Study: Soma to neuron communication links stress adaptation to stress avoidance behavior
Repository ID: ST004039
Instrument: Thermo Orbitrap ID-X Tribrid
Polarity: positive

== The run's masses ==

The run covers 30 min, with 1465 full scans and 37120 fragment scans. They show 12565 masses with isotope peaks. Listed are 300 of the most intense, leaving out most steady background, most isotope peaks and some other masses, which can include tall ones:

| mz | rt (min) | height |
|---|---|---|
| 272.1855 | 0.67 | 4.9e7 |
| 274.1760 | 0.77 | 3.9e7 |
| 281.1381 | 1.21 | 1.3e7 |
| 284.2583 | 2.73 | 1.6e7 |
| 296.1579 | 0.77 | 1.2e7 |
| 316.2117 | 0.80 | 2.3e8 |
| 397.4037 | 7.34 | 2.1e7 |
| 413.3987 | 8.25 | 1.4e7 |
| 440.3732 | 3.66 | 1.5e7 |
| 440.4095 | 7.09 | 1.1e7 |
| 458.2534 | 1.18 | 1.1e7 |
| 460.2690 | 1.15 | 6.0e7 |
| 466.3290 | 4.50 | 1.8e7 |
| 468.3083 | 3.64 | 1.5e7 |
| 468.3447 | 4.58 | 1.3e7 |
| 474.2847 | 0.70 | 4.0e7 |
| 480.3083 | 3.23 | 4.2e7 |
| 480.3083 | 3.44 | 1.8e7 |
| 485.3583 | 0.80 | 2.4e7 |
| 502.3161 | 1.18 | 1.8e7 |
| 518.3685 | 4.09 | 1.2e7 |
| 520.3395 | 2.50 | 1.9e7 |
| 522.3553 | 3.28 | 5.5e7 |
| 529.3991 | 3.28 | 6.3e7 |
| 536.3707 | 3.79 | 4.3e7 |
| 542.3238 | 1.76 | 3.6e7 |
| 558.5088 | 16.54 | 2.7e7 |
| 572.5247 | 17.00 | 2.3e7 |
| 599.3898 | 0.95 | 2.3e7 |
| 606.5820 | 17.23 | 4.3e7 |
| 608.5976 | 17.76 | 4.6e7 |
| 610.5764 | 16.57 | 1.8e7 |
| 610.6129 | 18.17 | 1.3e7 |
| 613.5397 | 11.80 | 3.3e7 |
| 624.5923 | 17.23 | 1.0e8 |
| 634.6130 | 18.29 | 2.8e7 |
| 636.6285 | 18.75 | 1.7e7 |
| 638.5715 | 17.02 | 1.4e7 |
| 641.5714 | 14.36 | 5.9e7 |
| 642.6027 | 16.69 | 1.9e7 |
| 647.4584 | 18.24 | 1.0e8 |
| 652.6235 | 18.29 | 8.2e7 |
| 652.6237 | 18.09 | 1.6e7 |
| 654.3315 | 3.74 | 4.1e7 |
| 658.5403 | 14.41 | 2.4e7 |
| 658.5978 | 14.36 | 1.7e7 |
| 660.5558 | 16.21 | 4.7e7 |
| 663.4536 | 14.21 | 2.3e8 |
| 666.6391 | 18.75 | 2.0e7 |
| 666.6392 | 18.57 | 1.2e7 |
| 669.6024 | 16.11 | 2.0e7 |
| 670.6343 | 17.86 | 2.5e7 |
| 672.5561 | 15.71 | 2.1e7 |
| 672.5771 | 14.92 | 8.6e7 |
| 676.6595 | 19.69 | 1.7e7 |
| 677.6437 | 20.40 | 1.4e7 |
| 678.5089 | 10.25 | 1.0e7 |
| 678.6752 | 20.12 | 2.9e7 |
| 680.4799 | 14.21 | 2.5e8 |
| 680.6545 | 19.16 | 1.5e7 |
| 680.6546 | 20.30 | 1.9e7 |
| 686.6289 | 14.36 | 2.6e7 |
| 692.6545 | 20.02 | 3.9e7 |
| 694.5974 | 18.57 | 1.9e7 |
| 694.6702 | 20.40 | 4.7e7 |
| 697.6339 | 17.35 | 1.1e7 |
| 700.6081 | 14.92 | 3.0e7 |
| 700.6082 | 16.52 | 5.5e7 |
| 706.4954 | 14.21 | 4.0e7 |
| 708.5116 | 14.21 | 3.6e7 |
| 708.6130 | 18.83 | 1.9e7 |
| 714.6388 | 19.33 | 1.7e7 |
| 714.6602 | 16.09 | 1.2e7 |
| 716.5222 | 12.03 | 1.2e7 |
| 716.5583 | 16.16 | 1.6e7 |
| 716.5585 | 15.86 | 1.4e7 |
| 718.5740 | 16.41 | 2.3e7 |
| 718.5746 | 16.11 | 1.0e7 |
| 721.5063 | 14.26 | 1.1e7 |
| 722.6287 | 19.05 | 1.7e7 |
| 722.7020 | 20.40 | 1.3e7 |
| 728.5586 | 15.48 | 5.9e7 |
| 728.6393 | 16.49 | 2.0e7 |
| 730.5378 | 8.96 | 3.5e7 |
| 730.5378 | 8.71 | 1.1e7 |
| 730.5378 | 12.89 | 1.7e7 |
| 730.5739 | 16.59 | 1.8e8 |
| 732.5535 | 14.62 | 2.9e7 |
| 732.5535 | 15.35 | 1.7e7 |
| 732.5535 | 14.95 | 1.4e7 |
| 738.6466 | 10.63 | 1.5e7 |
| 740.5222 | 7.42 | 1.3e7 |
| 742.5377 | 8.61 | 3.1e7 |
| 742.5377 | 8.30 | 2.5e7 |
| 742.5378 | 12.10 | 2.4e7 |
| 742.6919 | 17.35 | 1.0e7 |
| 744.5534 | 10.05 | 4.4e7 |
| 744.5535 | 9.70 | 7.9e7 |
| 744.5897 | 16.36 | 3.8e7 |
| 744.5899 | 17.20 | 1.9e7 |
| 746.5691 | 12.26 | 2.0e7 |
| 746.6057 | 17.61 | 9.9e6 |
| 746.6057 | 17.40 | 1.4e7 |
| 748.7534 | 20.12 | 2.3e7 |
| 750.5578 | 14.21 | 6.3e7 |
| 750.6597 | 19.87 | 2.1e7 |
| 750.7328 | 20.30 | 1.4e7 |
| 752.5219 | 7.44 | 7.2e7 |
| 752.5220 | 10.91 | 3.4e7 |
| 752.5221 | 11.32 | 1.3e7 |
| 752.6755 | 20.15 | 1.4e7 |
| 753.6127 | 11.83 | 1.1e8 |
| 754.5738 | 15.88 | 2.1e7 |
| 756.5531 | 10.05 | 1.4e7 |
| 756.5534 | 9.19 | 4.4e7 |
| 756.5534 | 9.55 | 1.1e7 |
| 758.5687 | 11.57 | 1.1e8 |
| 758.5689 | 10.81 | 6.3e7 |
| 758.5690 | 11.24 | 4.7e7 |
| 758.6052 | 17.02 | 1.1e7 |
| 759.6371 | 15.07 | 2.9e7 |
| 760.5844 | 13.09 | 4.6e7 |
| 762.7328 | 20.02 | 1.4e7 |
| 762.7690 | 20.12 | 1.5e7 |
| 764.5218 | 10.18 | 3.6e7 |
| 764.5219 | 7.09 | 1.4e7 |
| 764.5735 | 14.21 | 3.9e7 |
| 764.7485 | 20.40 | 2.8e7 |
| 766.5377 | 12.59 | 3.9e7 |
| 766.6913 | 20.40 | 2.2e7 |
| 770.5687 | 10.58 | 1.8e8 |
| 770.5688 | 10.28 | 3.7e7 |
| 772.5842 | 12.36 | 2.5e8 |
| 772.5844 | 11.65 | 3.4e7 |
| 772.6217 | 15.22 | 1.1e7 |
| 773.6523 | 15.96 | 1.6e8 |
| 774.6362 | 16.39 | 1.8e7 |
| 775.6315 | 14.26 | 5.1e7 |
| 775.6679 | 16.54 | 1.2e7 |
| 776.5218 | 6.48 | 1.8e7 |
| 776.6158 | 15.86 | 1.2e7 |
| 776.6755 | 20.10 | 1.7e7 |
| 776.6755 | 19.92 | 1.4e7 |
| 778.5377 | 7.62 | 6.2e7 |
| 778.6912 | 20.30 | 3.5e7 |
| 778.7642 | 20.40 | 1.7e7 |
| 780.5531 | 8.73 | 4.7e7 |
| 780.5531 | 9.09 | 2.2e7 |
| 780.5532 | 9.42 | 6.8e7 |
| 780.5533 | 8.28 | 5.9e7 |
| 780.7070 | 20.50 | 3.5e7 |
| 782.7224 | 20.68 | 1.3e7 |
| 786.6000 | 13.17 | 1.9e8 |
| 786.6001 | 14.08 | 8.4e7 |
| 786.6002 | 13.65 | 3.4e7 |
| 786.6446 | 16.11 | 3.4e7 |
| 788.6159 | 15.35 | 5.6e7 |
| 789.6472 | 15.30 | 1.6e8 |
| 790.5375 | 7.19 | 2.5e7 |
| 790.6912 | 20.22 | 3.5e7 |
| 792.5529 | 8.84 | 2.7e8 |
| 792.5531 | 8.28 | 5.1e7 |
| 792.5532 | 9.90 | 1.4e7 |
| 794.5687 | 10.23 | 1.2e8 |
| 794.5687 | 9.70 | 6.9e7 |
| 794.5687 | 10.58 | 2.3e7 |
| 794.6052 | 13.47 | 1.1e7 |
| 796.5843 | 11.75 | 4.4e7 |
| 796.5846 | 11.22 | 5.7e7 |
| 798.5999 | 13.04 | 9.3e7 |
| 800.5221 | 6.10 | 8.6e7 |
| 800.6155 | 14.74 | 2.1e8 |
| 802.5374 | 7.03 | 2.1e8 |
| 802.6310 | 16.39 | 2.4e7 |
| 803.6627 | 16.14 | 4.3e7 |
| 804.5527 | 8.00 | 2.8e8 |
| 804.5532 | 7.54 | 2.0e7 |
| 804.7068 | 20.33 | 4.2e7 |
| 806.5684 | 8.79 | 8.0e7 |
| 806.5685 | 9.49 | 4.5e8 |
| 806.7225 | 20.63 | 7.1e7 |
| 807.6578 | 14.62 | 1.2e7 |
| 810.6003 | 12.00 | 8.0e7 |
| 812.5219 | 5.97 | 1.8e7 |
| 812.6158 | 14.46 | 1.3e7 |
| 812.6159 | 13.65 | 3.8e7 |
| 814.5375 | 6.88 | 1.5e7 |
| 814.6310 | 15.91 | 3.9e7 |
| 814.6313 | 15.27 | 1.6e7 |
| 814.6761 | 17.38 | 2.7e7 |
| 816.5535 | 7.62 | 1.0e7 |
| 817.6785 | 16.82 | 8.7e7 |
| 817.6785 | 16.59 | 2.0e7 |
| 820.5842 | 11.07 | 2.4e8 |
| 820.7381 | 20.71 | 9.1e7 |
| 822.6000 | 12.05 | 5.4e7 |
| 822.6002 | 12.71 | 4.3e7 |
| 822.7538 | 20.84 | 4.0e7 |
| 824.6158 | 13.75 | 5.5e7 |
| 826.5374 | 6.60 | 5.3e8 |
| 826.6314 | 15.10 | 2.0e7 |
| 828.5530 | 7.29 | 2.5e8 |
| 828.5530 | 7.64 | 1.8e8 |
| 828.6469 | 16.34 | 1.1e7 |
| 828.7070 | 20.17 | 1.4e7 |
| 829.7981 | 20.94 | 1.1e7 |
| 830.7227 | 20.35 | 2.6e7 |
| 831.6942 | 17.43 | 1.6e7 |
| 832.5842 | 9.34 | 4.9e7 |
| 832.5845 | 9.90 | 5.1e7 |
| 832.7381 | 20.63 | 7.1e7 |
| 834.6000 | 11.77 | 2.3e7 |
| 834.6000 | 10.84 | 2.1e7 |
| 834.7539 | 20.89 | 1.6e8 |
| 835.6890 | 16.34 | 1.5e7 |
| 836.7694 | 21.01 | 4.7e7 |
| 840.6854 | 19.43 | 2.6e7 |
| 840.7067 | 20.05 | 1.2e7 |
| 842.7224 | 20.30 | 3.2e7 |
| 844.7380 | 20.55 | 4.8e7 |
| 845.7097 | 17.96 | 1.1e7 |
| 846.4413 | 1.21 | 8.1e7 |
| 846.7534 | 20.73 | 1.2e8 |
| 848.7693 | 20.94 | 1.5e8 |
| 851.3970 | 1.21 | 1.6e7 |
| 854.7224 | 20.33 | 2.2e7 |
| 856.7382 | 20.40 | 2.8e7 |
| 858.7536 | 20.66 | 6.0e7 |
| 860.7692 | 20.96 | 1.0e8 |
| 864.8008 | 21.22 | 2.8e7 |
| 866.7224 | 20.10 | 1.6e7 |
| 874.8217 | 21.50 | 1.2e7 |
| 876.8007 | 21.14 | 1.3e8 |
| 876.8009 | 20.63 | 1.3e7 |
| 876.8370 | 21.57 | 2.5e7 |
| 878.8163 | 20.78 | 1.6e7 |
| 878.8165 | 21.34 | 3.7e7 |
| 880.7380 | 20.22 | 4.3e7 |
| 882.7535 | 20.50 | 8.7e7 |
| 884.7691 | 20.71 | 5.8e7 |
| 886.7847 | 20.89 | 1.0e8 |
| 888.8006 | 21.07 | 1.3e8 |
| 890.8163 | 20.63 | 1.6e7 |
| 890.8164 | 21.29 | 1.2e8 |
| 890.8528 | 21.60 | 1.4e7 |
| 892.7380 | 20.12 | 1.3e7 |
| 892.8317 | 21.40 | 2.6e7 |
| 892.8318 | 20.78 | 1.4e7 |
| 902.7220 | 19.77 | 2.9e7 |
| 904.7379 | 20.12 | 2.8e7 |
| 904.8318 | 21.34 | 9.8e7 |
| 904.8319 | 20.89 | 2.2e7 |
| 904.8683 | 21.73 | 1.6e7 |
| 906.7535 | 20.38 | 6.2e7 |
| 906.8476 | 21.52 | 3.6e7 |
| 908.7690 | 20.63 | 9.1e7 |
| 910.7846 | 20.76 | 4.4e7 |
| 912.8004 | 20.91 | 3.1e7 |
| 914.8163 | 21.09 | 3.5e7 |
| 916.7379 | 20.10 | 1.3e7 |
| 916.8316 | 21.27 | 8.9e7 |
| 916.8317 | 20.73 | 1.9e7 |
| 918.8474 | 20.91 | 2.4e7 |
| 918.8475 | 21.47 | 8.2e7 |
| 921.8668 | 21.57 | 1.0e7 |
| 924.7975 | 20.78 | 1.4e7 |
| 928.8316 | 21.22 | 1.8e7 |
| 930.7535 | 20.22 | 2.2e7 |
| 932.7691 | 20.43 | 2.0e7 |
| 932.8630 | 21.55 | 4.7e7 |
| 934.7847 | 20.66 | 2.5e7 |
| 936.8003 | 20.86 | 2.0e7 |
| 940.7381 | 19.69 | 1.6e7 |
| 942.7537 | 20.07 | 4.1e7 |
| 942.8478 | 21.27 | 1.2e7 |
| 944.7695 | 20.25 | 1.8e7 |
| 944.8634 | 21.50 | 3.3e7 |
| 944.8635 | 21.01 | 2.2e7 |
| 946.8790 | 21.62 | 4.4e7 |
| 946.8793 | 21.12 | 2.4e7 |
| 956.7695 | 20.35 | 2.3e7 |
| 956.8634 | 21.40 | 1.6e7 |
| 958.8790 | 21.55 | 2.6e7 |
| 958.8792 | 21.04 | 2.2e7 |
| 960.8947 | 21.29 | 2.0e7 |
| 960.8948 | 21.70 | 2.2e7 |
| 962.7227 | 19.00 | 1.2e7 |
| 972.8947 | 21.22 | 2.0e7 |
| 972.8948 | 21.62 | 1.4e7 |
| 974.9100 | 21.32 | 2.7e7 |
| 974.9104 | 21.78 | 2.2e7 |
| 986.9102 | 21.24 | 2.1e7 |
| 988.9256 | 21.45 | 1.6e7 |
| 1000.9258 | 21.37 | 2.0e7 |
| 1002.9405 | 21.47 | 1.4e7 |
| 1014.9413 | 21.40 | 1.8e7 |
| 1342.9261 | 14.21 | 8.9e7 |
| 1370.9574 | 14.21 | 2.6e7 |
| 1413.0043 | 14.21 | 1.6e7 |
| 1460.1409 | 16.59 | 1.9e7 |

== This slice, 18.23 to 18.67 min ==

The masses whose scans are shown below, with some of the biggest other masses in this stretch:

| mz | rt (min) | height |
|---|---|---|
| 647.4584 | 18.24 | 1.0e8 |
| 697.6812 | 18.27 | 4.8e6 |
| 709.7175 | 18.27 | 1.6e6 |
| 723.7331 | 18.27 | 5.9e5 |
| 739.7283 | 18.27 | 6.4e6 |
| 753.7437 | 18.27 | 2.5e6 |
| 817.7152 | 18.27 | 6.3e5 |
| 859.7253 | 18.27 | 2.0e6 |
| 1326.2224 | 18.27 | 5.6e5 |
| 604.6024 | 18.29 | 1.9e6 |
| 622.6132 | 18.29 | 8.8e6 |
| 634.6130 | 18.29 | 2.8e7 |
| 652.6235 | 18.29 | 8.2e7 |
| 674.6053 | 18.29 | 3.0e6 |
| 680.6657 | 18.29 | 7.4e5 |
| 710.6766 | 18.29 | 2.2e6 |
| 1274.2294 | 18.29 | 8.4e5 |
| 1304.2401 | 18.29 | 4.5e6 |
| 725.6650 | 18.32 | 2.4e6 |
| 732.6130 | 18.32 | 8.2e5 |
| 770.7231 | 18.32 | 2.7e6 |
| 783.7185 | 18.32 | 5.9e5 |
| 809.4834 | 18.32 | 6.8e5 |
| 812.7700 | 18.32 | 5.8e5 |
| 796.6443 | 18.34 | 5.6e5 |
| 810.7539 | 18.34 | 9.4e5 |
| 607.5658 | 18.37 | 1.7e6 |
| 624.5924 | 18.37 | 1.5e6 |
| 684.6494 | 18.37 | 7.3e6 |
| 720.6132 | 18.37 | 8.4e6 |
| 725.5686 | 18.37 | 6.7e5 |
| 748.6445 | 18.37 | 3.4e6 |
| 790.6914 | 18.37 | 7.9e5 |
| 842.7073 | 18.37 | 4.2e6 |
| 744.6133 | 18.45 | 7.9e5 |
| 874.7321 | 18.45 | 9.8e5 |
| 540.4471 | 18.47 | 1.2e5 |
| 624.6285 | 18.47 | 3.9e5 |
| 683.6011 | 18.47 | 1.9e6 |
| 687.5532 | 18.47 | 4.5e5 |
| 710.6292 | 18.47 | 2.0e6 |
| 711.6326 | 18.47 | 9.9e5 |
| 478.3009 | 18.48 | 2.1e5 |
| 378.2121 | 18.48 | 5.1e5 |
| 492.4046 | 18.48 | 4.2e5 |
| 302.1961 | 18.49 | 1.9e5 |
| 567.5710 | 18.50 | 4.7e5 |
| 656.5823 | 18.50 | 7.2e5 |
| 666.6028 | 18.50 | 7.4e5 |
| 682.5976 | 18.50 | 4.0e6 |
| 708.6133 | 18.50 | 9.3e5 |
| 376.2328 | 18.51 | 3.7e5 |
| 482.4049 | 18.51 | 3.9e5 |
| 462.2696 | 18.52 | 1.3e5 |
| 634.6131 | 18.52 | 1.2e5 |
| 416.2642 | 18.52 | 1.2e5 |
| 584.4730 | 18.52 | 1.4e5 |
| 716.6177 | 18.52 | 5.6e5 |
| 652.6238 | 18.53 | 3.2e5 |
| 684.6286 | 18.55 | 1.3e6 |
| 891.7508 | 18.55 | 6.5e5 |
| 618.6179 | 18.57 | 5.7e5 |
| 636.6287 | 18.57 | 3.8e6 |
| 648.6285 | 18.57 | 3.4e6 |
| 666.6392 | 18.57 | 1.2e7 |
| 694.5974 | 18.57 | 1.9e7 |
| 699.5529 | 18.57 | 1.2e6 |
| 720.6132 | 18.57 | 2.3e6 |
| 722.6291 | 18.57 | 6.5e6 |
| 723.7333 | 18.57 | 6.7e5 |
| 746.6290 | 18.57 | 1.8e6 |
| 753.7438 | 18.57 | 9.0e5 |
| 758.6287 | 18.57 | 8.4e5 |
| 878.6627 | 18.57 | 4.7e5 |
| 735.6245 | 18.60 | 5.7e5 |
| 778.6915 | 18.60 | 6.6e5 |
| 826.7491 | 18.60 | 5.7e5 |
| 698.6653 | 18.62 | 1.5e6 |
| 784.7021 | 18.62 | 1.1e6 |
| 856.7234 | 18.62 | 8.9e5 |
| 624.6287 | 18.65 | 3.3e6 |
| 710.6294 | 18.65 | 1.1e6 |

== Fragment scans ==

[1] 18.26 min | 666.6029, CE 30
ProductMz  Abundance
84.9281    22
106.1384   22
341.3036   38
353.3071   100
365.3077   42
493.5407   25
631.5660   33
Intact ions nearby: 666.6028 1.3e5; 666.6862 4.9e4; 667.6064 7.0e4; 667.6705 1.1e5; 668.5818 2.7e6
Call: Composition C41H80NO5+; not identified further. Confidence 0.99. Likely class: Glycerolipids.
Peak formulas, by exact mass:
  341.3036 = C21H41O3+
  353.3071 = C25H39N+•
  365.3077 = C26H39N+•
  631.5660 = C41H75O4+ loss of H2O + NH3

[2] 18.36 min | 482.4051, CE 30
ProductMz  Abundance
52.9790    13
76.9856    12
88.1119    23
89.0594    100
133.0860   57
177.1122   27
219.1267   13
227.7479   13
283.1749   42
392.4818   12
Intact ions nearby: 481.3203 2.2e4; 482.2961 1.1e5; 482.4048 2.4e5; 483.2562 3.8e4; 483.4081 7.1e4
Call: Composition C25H56NO7+; not identified further. Confidence 0.98.
Peak formulas, by exact mass:
  283.1749 = C12H27O7+

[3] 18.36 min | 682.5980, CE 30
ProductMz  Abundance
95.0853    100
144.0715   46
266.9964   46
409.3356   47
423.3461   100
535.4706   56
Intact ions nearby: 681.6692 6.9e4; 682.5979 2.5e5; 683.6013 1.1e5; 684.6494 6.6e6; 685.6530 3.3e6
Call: Ion formula probably C41H80NO6+.
Peak formulas, by exact mass:
  95.0853 = C7H11+
  423.3461 = C26H47O4+
  535.4706 = C34H63O4+

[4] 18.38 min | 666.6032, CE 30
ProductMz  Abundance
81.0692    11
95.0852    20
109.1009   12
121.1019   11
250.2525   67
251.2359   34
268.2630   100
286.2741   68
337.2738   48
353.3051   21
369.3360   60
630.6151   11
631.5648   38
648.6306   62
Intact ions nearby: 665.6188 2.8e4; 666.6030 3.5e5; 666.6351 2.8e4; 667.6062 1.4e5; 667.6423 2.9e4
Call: Composition C41H80NO5+; not identified further. Confidence 0.96.
Peak formulas, by exact mass:
  81.0692 = C6H9+
  95.0852 = C7H11+
  109.1009 = C8H13+
  121.1019 = C9H13+
  250.2525 = C17H32N+
  251.2359 = C17H31O+
  268.2630 = C17H34NO+
  286.2741 = C17H36NO2+
  337.2738 = C21H37O3+
  353.3051 = C22H41O3+
  369.3360 = C23H45O3+
  631.5648 = C41H75O4+ loss of H2O + NH3

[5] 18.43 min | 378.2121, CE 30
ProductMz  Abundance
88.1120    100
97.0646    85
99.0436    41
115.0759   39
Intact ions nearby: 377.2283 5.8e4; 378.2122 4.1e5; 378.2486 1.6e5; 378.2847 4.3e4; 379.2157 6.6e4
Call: Ion formula probably C17H32NO8+. A better scan would help confirm this. Confidence 0.83.
Peak formulas, by exact mass:
  88.1120 = C5H14N+
  97.0646 = C6H9O+
  99.0436 = C5H7O2+
  115.0759 = C6H11O2+

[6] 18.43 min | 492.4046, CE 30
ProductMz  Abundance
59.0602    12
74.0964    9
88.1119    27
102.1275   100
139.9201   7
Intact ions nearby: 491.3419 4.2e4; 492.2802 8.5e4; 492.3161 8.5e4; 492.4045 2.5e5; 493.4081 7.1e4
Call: Ion formula probably C30H54NO4+. Confidence 0.80.

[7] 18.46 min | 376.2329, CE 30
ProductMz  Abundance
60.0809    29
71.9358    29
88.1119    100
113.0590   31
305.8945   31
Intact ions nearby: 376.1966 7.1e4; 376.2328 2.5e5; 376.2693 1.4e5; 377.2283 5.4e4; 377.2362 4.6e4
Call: Ion formula probably C18H34NO7+. Confidence 0.52. The spectrum may be mixed.
Peak formulas, by exact mass:
  60.0809 = C3H10N+
  88.1119 = C5H14N+
  113.0590 = C6H9O2+

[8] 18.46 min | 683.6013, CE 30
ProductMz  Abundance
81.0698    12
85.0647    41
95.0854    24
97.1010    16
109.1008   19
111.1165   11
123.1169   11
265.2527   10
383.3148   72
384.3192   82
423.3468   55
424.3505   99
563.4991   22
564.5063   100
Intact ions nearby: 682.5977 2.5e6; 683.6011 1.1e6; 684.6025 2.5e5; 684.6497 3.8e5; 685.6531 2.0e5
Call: Composition C41H80NO6+; not identified further. What was isolated is the M+1 isotope of that ion.

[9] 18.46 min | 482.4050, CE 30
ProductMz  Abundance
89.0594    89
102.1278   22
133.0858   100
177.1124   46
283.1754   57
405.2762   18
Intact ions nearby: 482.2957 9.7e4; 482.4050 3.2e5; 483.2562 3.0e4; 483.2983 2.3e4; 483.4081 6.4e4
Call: Composition C25H56NO7+; not identified further. Confidence 0.98.
Peak formulas, by exact mass:
  283.1754 = C12H27O7+

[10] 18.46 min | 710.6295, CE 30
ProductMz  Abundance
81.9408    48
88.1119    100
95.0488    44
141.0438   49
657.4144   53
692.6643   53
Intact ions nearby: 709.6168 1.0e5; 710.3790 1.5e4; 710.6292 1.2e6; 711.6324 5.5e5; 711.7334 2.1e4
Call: Ion formula probably C43H84NO6+. A better scan would help confirm this. Much of the strong signal is not assigned to this ion.

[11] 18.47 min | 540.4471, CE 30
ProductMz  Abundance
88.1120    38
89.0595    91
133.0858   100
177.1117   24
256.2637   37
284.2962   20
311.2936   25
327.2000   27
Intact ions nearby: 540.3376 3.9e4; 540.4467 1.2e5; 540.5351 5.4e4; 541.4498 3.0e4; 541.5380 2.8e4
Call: Composition C28H62NO8+; not identified further. Confidence 0.97. Likely class: Organooxygen compounds.
Peak formulas, by exact mass:
  256.2637 = C16H34NO+
  327.2000 = C14H31O8+

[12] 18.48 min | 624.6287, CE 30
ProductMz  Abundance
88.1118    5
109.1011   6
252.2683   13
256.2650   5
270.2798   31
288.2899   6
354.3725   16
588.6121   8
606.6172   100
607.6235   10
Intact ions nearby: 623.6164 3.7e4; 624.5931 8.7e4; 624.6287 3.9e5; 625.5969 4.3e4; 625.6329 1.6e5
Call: Likely formula C40H81NO3 ([M+H]+, ion C40H82NO3+). Confidence 0.99.
Peak formulas, by exact mass:
  88.1118 = C5H14N+
  109.1011 = C8H13+
  252.2683 = C17H34N+
  288.2899 = C17H38NO2+
  354.3725 = C23H48NO+
  606.6172 = C40H80NO2+ loss of H2O

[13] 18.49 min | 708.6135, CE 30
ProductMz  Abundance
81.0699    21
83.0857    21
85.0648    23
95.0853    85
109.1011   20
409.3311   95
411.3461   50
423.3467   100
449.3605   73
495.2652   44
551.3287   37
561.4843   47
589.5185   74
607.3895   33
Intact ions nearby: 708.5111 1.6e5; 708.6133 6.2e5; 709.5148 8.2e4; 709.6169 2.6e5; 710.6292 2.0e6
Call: Composition C43H82NO6+; not identified further. Confidence 0.96. Likely class: Glycerolipids.
Peak formulas, by exact mass:
  81.0699 = C6H9+
  83.0857 = C6H11+
  85.0648 = C5H9O+
  95.0853 = C7H11+
  109.1011 = C8H13+
  409.3311 = C25H45O4+
  411.3461 = C25H47O4+
  423.3467 = C26H47O4+
  449.3605 = C28H49O4+
  589.5185 = C38H69O4+

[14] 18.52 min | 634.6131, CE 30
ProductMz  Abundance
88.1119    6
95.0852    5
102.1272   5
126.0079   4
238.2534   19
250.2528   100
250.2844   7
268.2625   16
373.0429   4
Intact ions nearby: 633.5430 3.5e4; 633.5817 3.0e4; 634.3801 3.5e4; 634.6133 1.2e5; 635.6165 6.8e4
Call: Likely formula C41H79NO3 ([M+H]+, ion C41H80NO3+). Confidence 0.96.
Peak formulas, by exact mass:
  88.1119 = C5H14N+
  95.0852 = C7H11+
  102.1272 = C6H16N+
  238.2534 = C16H32N+
  250.2528 = C17H32N+
  268.2625 = C17H34NO+

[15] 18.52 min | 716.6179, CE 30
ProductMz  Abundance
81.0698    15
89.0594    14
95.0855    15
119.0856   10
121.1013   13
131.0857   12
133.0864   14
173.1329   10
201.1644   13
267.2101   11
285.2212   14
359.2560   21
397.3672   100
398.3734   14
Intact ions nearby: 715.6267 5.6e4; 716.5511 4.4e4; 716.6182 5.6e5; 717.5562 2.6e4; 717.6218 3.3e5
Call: Likely formula C45H78O5 ([M+NH4]+, ion C45H82NO5+). Confidence 0.90. Likely class: Glycerolipids.
Peak formulas, by exact mass:
  81.0698 = C6H9+
  95.0855 = C7H11+
  119.0856 = C9H11+
  121.1013 = C9H13+
  131.0857 = C10H11+
  173.1329 = C13H17+
  267.2101 = C20H27+
  285.2212 = C20H29O+
  397.3672 = C25H49O3+

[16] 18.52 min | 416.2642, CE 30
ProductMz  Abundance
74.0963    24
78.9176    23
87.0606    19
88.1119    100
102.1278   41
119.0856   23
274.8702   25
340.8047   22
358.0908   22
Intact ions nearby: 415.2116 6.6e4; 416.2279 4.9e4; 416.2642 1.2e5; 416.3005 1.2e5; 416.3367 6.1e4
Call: Low-mass fragments fit 119.0856 C9H11+, 102.1278 C6H16N+, 88.1119 C5H14N+, 74.0963 C4H12N+. Formula: undetermined. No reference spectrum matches. The spectrum may be mixed.

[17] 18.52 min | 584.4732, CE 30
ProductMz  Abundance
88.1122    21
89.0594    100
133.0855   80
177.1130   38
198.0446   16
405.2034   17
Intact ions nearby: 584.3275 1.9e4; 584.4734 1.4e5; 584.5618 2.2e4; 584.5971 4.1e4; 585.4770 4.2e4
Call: Composition C30H66NO9+; not identified further. Confidence 0.97.
Peak formulas, by exact mass:
  89.0594 = C4H9O2+
  133.0855 = C6H13O3+

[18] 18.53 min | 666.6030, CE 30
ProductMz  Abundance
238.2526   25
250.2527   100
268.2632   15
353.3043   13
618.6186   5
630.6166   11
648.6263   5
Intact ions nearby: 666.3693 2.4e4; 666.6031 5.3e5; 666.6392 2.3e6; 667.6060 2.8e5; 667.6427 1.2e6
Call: Ion formula probably C41H80NO5+. Confidence 0.64. The spectrum may be mixed.
Ranked candidates for C41H79NO5 [M+H]+:
  CCCCCCCCCCCCC=CC(O)C(CO)NC(=O)CCCCCCCCCCCOC(=O)CCCCCCCCCCC (in silico) (0.07)
  CCCCCCCCCCCCC=CC(O)C(CO)NC(=O)CCCCCCCCCCCCCOC(=O)CCCCCCCCC (in silico) (0.03)
  something else (0.90)
Peak formulas, by exact mass:
  238.2526 = C16H32N+
  250.2527 = C17H32N+
  268.2632 = C17H34NO+
  353.3043 = C22H41O3+

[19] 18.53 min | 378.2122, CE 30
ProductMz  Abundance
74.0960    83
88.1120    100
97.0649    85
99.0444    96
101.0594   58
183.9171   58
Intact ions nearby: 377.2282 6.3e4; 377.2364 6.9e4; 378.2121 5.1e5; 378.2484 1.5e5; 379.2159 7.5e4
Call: Composition C17H32NO8+; not identified further. A better scan would help confirm this. Confidence 0.94.
Peak formulas, by exact mass:
  97.0649 = C6H9O+
  99.0444 = C5H7O2+
  101.0594 = C5H9O2+

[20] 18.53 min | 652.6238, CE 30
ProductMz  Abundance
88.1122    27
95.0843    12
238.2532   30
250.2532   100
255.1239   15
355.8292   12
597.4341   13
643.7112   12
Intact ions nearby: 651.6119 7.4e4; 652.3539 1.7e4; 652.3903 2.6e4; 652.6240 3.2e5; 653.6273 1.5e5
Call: Tentatively the lipid Cer 41:1;O3 (C41H81NO4, [M+H]+). Confidence 0.62.
Peak formulas, by exact mass:
  88.1122 = C5H14N+
  95.0843 = C7H11+
  238.2532 = C16H32N+
  250.2532 = C17H32N+

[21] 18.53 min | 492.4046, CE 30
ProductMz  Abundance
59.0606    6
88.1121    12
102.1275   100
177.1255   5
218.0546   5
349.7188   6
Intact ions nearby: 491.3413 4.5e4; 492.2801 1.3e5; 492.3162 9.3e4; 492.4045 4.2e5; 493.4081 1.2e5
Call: Ion formula probably C30H54NO4+. Confidence 0.65.
Peak formulas, by exact mass:
  88.1121 = C5H14N+
  102.1275 = C6H16N+

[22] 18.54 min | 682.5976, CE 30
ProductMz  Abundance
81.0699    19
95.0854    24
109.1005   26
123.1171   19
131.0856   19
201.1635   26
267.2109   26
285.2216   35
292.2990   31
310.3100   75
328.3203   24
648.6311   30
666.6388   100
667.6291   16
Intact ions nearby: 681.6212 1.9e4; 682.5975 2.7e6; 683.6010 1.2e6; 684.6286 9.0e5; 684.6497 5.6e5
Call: Ion formula probably C41H80NO6+. Confidence 0.56.
Peak formulas, by exact mass:
  81.0699 = C6H9+
  95.0854 = C7H11+
  109.1005 = C8H13+
  123.1171 = C9H15+
  131.0856 = C10H11+
  201.1635 = C15H21+
  267.2109 = C20H27+
  285.2216 = C20H29O+
  292.2990 = C20H38N+
  310.3100 = C20H40NO+
  328.3203 = C20H42NO2+

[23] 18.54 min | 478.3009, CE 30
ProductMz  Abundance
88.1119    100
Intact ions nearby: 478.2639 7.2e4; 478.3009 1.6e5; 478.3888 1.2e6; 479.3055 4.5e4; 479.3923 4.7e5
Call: Low-mass fragments fit 88.1119 C5H14N+. Ranked ion formulas (unconfirmed): C23H44NO9+, score 0.77. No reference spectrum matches. The spectrum may be mixed.

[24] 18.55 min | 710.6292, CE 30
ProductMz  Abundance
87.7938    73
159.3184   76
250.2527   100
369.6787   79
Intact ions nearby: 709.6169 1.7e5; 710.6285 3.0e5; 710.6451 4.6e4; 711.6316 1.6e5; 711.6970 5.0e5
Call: Ion formula probably C43H84NO6+. A better scan would help confirm this. Much of the strong signal is not assigned to this ion.

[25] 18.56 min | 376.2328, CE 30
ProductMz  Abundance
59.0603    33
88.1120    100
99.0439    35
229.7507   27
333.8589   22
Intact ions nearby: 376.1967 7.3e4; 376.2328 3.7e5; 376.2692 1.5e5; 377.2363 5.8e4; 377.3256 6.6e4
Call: Ion formula probably C18H34NO7+. A better scan would help confirm this. Confidence 0.83.
Peak formulas, by exact mass:
  88.1120 = C5H14N+
  99.0439 = C5H7O2+

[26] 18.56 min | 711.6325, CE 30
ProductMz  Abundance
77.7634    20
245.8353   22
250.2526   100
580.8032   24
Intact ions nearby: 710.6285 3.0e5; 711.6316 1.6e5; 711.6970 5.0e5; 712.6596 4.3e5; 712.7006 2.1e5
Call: Ion formula probably C43H84NO6+. What was isolated is the M+1 isotope of that ion. Confidence 0.74. The spectrum may be mixed.

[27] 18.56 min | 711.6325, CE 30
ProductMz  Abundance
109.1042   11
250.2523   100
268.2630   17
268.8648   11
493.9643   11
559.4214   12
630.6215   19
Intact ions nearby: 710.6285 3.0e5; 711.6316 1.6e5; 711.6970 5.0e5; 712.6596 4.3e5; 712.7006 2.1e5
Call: Ion formula probably C43H84NO6+. What was isolated is the M+1 isotope of that ion. Confidence 0.74. The spectrum may be mixed.

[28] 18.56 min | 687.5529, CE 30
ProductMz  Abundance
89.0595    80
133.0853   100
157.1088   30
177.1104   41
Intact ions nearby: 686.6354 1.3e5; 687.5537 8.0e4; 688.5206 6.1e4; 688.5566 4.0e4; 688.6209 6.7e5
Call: Ion formula probably C41H76NaO6+.

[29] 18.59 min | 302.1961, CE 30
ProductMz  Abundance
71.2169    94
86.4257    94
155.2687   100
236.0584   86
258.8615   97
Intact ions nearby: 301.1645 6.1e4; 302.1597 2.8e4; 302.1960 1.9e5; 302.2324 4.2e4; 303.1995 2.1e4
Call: Ion formula probably C15H28NO5+. A better scan would help confirm this. Much of the strong signal is not assigned to this ion.

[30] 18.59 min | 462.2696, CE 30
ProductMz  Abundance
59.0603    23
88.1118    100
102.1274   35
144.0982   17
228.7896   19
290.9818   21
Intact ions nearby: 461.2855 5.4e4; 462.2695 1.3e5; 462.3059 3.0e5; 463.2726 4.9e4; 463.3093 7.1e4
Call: Low-mass fragments fit 102.1274 C6H16N+, 88.1118 C5H14N+, 59.0603 C2H7N2+. Formula: undetermined. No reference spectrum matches. The spectrum may be mixed.

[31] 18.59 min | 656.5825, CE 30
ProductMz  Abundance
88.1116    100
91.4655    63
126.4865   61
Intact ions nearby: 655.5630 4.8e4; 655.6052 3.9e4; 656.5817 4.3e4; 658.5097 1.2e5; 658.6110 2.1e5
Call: Composition C39H78NO6+; not identified further. A better scan would help confirm this.

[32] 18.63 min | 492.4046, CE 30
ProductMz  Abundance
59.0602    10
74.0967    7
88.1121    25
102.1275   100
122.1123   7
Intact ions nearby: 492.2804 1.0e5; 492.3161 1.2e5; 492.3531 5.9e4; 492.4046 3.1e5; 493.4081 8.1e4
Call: Ion formula probably C30H54NO4+. Confidence 0.80. The spectrum may be mixed.

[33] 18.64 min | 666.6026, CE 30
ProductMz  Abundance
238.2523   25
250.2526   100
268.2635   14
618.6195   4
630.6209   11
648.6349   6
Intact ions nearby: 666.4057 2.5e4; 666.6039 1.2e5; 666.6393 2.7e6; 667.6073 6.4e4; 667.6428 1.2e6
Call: Ion formula probably C41H80NO5+. Confidence 0.64. The spectrum may be mixed.
Ranked candidates for C41H79NO5 [M+H]+:
  CCCCCCCCCCCCC=CC(O)C(CO)NC(=O)CCCCCCCCCCCOC(=O)CCCCCCCCCCC (in silico) (0.07)
  CCCCCCCCCCCCC=CC(O)C(CO)NC(=O)CCCCCCCCCCCCCOC(=O)CCCCCCCCC (in silico) (0.03)
  something else (0.90)
Peak formulas, by exact mass:
  238.2523 = C16H32N+
  250.2526 = C17H32N+
  268.2635 = C17H34NO+

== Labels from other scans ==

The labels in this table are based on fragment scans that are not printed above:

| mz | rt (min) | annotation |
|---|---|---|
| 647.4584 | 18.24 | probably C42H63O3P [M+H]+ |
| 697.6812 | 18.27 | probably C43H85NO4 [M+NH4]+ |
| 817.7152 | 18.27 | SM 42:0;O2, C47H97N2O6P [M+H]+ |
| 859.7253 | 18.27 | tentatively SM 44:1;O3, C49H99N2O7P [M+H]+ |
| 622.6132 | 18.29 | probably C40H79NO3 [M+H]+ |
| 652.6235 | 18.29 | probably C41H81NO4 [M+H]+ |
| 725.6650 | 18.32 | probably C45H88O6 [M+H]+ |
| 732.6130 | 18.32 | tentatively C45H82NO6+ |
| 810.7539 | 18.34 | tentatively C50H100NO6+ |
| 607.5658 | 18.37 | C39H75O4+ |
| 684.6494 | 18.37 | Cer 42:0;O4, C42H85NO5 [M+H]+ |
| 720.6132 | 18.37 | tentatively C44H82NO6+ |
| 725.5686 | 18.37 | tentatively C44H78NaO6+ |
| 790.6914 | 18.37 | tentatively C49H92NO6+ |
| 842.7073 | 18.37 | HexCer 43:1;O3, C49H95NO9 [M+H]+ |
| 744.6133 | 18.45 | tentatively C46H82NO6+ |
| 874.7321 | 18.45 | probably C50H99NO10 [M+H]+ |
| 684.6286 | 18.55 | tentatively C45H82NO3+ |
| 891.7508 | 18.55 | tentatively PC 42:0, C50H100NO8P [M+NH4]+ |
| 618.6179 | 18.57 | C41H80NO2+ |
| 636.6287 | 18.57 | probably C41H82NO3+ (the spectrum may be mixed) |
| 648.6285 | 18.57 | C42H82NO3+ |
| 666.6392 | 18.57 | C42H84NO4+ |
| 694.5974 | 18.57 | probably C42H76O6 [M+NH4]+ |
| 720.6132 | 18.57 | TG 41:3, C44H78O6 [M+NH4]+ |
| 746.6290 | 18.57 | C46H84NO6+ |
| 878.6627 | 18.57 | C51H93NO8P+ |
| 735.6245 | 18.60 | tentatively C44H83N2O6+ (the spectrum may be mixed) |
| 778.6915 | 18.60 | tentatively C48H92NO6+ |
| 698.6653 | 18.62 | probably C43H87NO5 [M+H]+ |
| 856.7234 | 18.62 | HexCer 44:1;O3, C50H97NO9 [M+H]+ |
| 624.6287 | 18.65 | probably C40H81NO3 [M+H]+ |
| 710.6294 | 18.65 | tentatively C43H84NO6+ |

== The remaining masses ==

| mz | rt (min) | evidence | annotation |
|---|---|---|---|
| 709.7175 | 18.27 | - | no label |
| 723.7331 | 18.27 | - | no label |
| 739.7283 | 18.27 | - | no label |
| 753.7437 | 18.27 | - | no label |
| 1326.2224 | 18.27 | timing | probably [2M+Na]+ of the molecule that gives 652.6235 (C41H81NO4) |
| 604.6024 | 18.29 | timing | probably [M+H-H2O]+ of the molecule that gives 622.6132 (C40H79NO3) |
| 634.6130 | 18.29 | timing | probably [M+H-H2O]+ of the molecule that gives 652.6235 (C41H81NO4) |
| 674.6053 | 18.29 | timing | probably [M+Na]+ of the molecule that gives 652.6235 (C41H81NO4) |
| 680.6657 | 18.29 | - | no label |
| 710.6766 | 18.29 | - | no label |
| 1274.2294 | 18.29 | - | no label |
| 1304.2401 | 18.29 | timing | probably [2M+H]+ of the molecule that gives 652.6235 (C41H81NO4) |
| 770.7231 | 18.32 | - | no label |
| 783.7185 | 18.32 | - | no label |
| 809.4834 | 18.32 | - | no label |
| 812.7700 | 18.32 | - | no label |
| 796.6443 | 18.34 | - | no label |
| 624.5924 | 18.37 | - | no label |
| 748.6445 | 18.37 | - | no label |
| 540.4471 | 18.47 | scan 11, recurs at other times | C28H62NO8+ (perhaps background, or a peak's tail) |
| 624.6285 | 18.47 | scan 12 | probably C40H81NO3 [M+H]+ |
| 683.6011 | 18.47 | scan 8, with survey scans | probably an isotope peak of 682.5976 |
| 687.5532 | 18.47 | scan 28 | tentatively C41H76NaO6+ |
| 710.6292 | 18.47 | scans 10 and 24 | tentatively C43H84NO6+ (the spectrum may be mixed) |
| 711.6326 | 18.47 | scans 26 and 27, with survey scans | probably an isotope peak of 710.6292 |
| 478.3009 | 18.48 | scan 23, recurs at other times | no label (perhaps background, or a peak's tail) |
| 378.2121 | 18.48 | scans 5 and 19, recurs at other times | tentatively C17H32NO8+ (perhaps background, or a peak's tail) |
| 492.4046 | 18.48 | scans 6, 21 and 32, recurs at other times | tentatively C30H54NO4+ (perhaps background, or a peak's tail) |
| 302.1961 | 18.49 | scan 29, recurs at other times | tentatively C15H28NO5+ (the spectrum may be mixed) (perhaps background, or a peak's tail) |
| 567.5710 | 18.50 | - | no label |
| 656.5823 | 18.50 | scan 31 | probably C39H78NO6+ |
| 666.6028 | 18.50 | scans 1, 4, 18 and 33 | C41H80NO5+ |
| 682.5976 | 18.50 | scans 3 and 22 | tentatively C41H80NO6+ |
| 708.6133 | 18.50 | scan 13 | C43H82NO6+ |
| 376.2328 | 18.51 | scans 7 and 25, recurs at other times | tentatively C18H34NO7+ (the spectrum may be mixed) (perhaps background, or a peak's tail) |
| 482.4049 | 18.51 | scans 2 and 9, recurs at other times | C25H56NO7+ (perhaps background, or a peak's tail) |
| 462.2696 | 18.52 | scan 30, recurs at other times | no label (perhaps background, or a peak's tail) |
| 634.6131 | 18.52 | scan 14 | probably C41H79NO3 [M+H]+ |
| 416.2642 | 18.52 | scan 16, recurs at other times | no label (perhaps background, or a peak's tail) |
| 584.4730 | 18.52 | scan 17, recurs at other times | C30H66NO9+ (perhaps background, or a peak's tail) |
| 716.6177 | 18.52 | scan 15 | probably C45H78O5 [M+NH4]+ |
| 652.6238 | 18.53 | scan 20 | tentatively Cer 41:1;O3, C41H81NO4 [M+H]+ |
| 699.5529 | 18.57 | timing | probably [M+Na]+ of the molecule that gives 694.5974 (C42H76O6) |
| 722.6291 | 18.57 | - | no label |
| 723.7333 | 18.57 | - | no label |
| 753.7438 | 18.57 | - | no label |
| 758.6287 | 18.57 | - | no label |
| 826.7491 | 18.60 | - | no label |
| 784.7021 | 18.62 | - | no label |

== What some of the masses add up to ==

- At 18.29 min, 5 masses probably come from one molecule, C41H81NO4: 652.6235 [M+H]+, 674.6053 [M+Na]+, 634.6130 [M+H-H2O]+, 1304.2401 [2M+H]+ and 1326.2224 [2M+Na]+.
- At 18.29 min, 2 masses probably come from one molecule, C40H79NO3: 622.6132 [M+H]+ and 604.6024 [M+H-H2O]+.
- At 18.57 min, 2 masses probably come from one molecule, C42H76O6: 694.5974 [M+NH4]+ and 699.5529 [M+Na]+.